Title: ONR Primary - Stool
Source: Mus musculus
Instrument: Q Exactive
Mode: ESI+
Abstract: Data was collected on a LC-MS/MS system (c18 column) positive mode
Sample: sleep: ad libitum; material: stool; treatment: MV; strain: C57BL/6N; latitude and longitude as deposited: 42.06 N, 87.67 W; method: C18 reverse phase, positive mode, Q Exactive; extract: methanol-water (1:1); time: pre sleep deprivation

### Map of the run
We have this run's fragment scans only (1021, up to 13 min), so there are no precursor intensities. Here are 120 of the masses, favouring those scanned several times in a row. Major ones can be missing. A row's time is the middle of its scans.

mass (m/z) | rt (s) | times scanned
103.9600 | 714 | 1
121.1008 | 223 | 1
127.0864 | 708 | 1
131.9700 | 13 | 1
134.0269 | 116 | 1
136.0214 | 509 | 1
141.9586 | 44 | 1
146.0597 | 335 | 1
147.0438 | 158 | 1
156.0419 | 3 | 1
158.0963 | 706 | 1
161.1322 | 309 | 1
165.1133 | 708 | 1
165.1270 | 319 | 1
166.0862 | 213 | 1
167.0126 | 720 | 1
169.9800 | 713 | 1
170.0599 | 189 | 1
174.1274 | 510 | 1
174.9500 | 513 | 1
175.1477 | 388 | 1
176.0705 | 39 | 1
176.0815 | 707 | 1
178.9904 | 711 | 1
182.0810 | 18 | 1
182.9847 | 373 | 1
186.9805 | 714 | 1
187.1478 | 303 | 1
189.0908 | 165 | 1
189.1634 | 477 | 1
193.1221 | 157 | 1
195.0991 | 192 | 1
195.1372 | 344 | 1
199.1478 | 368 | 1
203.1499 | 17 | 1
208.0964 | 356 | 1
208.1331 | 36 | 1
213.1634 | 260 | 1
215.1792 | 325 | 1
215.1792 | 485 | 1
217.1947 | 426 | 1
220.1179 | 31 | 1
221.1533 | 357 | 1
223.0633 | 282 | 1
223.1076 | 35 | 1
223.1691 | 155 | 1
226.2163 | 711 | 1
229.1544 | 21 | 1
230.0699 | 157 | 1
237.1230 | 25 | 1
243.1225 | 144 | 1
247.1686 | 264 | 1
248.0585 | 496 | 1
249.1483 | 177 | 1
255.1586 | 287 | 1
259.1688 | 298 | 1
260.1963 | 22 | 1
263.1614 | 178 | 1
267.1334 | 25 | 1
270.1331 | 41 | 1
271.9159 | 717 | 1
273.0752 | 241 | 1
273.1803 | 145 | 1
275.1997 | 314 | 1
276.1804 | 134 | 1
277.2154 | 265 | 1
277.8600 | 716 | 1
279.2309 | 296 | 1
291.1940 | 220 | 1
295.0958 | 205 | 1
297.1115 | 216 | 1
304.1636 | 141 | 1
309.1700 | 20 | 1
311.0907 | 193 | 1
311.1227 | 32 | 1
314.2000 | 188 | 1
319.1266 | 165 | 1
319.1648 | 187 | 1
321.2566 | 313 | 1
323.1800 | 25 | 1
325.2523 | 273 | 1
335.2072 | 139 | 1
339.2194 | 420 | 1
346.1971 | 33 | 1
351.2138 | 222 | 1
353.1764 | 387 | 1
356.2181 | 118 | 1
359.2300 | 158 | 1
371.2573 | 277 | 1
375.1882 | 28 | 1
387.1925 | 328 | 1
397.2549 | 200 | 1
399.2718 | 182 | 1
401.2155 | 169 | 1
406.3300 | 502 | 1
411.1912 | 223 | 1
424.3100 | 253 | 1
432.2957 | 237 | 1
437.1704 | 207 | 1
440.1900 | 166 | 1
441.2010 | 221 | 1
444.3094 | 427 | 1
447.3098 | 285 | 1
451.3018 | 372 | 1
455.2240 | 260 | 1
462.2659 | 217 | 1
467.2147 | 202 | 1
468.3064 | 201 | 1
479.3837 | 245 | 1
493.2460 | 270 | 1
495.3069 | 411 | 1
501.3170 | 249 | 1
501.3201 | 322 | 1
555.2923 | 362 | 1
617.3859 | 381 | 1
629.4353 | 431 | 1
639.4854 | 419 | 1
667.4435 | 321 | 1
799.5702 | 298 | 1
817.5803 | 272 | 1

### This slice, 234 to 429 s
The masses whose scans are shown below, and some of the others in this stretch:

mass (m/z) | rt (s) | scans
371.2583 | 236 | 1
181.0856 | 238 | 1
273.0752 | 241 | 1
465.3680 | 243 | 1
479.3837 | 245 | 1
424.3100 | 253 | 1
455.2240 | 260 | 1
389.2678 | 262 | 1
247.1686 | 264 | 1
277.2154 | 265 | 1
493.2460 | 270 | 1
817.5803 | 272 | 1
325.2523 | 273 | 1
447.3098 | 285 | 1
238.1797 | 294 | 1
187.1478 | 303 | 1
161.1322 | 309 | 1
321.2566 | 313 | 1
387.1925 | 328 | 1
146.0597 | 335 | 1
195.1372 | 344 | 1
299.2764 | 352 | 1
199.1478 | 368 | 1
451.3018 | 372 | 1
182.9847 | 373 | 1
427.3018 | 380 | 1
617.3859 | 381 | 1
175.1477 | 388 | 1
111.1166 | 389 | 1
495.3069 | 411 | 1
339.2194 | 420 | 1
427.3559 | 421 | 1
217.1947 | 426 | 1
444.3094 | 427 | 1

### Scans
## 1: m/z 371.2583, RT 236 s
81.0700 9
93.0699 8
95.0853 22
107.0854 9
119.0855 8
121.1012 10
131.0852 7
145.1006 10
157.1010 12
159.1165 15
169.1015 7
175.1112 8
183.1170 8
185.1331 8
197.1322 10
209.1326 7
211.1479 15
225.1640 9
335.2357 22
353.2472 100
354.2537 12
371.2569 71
Ion formula C24H35O3+; adduct and structure open. Class: Steroids and steroid derivatives.
Annotated peaks:
81.0700 = C6H9+
93.0699 = C7H9+
95.0853 = C7H11+
107.0854 = C8H11+
119.0855 = C9H11+
121.1012 = C9H13+
131.0852 = C10H11+
145.1006 = C11H13+
157.1010 = C12H13+
159.1165 = C12H15+
169.1015 = C13H13+
175.1112 = C12H15O+
183.1170 = C14H15+
185.1331 = C14H17+
197.1322 = C15H17+
209.1326 = C16H17+
211.1479 = C16H19+
225.1640 = C17H21+
335.2357 = C24H31O+ (2 H2O lost)
353.2472 = C24H33O2+ (H2O lost)
354.2537 = C24H34O2+•
371.2569 = precursor

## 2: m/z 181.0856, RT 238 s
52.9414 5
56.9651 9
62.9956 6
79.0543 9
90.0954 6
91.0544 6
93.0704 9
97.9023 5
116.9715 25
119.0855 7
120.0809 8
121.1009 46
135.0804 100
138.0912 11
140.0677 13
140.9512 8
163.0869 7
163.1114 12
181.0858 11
Likely formula C10H12O3 ([M+H]+, ion C10H13O3+).
Annotated peaks:
79.0543 = C6H7+
91.0544 = C7H7+ (C3H6O3 lost)
93.0704 = C7H9+ (C3H4O3 lost)
119.0855 = C9H11+ (CH2O3 lost)
135.0804 = C9H11O+ (CH2O2 lost)
181.0858 = precursor

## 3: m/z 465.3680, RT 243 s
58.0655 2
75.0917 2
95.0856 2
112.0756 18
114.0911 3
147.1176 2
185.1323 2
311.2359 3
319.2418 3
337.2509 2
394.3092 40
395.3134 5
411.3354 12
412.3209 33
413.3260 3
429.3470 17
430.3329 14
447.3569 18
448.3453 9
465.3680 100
Ion formula C27H49N2O4+; adduct and structure open. Class: Steroids and steroid derivatives.
Annotated peaks:
58.0655 = C3H8N+
75.0917 = C3H11N2+
95.0856 = C7H11+
112.0756 = C6H10NO+
114.0911 = C6H12NO+
147.1176 = C11H15+
185.1323 = C14H17+
319.2418 = C24H31+
337.2509 = C24H33O+
394.3092 = C27H40NO+
411.3354 = C27H43N2O+ (3 H2O lost)
412.3209 = C27H42NO2+ (2 H2O + NH3 lost)
429.3470 = C27H45N2O2+ (2 H2O lost)
430.3329 = C27H44NO3+ (H2O + NH3 lost)
447.3569 = C27H47N2O3+ (H2O lost)
465.3680 = precursor

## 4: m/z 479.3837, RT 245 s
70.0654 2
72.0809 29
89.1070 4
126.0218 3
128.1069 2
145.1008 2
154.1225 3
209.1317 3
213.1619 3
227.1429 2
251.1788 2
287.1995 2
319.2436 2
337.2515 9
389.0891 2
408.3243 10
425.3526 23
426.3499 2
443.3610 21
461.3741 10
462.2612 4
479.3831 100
Formula C28H50N2O4, ion [M+H]+. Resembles Putrescine-CA (CC(CCC(=O)NCCCCN)C1CCC2C3C(O)CC4CC(O)CCC4(C)C3CC(O)C12C) but not peak for peak; possibly an isomer.
Annotated peaks:
72.0809 = C4H10N+
89.1070 = C4H13N2+
128.1069 = C7H14NO+
145.1008 = C11H13+
154.1225 = C9H16NO+
209.1317 = C16H17+
227.1429 = C16H19O+
408.3243 = C28H42NO+
425.3526 = C28H45N2O+ (3 H2O lost)
443.3610 = C28H47N2O2+ (2 H2O lost)
461.3741 = C28H49N2O3+ (H2O lost)
479.3831 = precursor

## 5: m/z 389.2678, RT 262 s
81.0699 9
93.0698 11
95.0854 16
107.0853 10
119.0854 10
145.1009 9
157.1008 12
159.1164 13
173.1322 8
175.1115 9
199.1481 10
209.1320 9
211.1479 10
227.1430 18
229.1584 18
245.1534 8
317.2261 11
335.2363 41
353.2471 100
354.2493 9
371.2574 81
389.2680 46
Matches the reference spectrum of 3alpha,6beta,7beta,12alpha-Tetrahydroxy-5beta-cholan-24-oic Acid. Formula C24H40O6, ion [M+H-2H2O]+, structure CC(CCC(=O)O)C1CCC2C3C(O)C(O)C4CC(O)CCC4(C)C3CC(O)C12C.
Annotated peaks:
95.0854 = C7H11+
107.0853 = C8H11+
119.0854 = C9H11+
145.1009 = C11H13+
157.1008 = C12H13+
159.1164 = C12H15+
173.1322 = C13H17+
175.1115 = C12H15O+
199.1481 = C15H19+
209.1320 = C16H17+
211.1479 = C16H19+
227.1430 = C16H19O+
229.1584 = C16H21O+
245.1534 = C16H21O2+
317.2261 = C24H29+
335.2363 = C24H31O+ (3 H2O lost)
353.2471 = C24H33O2+ (2 H2O lost)
371.2574 = C24H35O3+ (H2O lost)
389.2680 = precursor

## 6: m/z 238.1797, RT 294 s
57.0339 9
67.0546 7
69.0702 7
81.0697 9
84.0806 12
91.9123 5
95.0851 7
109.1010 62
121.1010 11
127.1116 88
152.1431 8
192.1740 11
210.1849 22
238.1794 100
Ion formula C14H24NO2+; adduct and structure open.
Annotated peaks:
57.0339 = C3H5O+
67.0546 = C5H7+
69.0702 = C5H9+
81.0697 = C6H9+
84.0806 = C5H10N+
95.0851 = C7H11+
109.1010 = C8H13+
121.1010 = C9H13+
127.1116 = C8H15O+
152.1431 = C10H18N+ (C4H6O2 lost)
192.1740 = C13H22N+ (CH2O2 lost)
210.1849 = C13H24NO+ (CO lost)
238.1794 = precursor

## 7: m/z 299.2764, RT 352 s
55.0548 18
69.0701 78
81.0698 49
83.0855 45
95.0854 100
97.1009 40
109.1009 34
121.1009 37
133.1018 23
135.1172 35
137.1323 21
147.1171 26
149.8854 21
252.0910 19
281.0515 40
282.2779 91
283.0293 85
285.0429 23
Best ion formula, uncertain: C18H36NO2+. What was isolated is the M+1 isotope of that ion.

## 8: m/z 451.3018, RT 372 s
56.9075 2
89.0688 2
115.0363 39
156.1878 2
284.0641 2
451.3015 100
Ion formula C24H44NaO6+; adduct and structure open.
Annotated peaks:
115.0363 = C3H8NaO3+
451.3015 = precursor
Ranked candidates for C24H44O6 [M+Na]+:
Triheptanoin, CCCCCCC(=O)OCC(COC(=O)CCCCCC)OC(=O)CCCCCC 0.32
Sorbitan monooleate, CCCCCCCCC=CCCCCCCCC(=O)OCC(O)C1OCC(O)C1O 0.15
Stearolac, CCCCCCCCCCCCCCCCCC(=O)OC(C)C(=O)OC(C)C(=O)O 0.06
something else 0.47

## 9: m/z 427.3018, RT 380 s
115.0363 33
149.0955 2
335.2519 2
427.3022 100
Likely formula C22H44O6 ([M+Na]+, ion C22H44NaO6+).
Annotated peaks:
115.0363 = C3H8NaO3+
149.0955 = C10H13O+
427.3022 = precursor

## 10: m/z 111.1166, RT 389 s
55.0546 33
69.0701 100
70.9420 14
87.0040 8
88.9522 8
Ion formula C8H15+; adduct and structure open.
Annotated peaks:
55.0546 = C4H7+ (C4H8 lost)
69.0701 = C5H9+ (C3H6 lost)

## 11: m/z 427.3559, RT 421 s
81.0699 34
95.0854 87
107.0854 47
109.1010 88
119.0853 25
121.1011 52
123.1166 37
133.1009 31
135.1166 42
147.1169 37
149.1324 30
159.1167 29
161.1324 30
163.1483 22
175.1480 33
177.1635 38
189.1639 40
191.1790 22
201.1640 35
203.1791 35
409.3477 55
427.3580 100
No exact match. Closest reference: Betulonic acid, C=C(C)C1CCC2(C(=O)O)CCC3(C)C(CCC4C5(C)CCC(=O)C(C)(C)C5CCC43C)C12 ([M+H]+ 455.3520), shifted by -27.9949 (-CO). So [M+H]+ of C29H46O2. The formula is firmer than the structure.
Annotated peaks:
81.0699 = C6H9+
95.0854 = C7H11+
107.0854 = C8H11+
109.1010 = C8H13+
119.0853 = C9H11+
121.1011 = C9H13+
123.1166 = C9H15+
133.1009 = C10H13+
135.1166 = C10H15+
147.1169 = C11H15+
149.1324 = C11H17+
159.1167 = C12H15+
161.1324 = C12H17+
163.1483 = C12H19+
175.1480 = C13H19+
177.1635 = C13H21+
189.1639 = C14H21+
191.1790 = C14H23+
201.1640 = C15H21+
203.1791 = C15H23+
409.3477 = C29H45O+ (H2O lost)
427.3580 = precursor

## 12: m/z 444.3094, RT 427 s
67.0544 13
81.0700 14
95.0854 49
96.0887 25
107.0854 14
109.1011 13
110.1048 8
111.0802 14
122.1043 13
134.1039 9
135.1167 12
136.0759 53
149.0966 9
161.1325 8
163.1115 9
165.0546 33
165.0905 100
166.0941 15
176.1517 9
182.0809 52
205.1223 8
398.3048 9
Tentative: FA 18:2 amide of tyrosine (C27H41NO4, [M+H]+). Belongs to N-acyl amide.
Annotated peaks:
67.0544 = C5H7+
81.0700 = C6H9+
95.0854 = C7H11+
107.0854 = C8H11+
109.1011 = C8H13+
111.0802 = C7H11O+
135.1167 = C10H15+
136.0759 = C8H10NO+
149.0966 = C10H13O+
163.1115 = C11H15O+
165.0546 = C9H9O3+
165.0905 = C10H13O2+
182.0809 = C9H12NO3+
205.1223 = C13H17O2+
398.3048 = C26H40NO2+ (CH2O2 lost)

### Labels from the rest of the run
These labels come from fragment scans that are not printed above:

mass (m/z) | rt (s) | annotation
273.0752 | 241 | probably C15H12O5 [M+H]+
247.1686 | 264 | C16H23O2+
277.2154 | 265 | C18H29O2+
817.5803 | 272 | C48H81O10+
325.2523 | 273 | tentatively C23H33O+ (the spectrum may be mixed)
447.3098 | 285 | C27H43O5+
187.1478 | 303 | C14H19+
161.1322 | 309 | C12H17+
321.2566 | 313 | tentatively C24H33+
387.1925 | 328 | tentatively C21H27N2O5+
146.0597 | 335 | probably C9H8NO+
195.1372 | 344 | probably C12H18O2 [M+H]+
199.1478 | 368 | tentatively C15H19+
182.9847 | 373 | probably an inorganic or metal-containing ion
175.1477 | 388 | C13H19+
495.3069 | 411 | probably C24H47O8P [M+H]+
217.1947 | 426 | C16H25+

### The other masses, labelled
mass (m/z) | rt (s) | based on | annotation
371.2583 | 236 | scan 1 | C24H35O3+
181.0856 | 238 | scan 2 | probably C10H12O3 [M+H]+
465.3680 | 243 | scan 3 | C27H49N2O4+
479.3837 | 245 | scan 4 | tentatively Putrescine-CA or an isomer, C28H50N2O4 [M+H]+
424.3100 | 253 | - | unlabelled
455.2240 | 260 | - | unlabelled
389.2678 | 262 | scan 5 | putatively 3alpha,6beta,7beta,12alpha-Tetrahydroxy-5beta-cholan-24-oic Acid, C24H40O6 [M+H-2H2O]+
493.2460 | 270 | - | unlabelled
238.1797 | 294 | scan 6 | C14H24NO2+
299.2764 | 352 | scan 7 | perhaps an isotope peak of C18H36NO2+
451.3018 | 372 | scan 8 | C24H44NaO6+
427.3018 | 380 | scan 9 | probably C22H44O6 [M+Na]+
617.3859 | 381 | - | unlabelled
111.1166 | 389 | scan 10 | C8H15+
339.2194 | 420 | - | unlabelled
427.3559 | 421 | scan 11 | probably C29H46O2 [M+H]+
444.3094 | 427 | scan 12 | tentatively FA 18:2 amide of tyrosine or an isomer, C27H41NO4 [M+H]+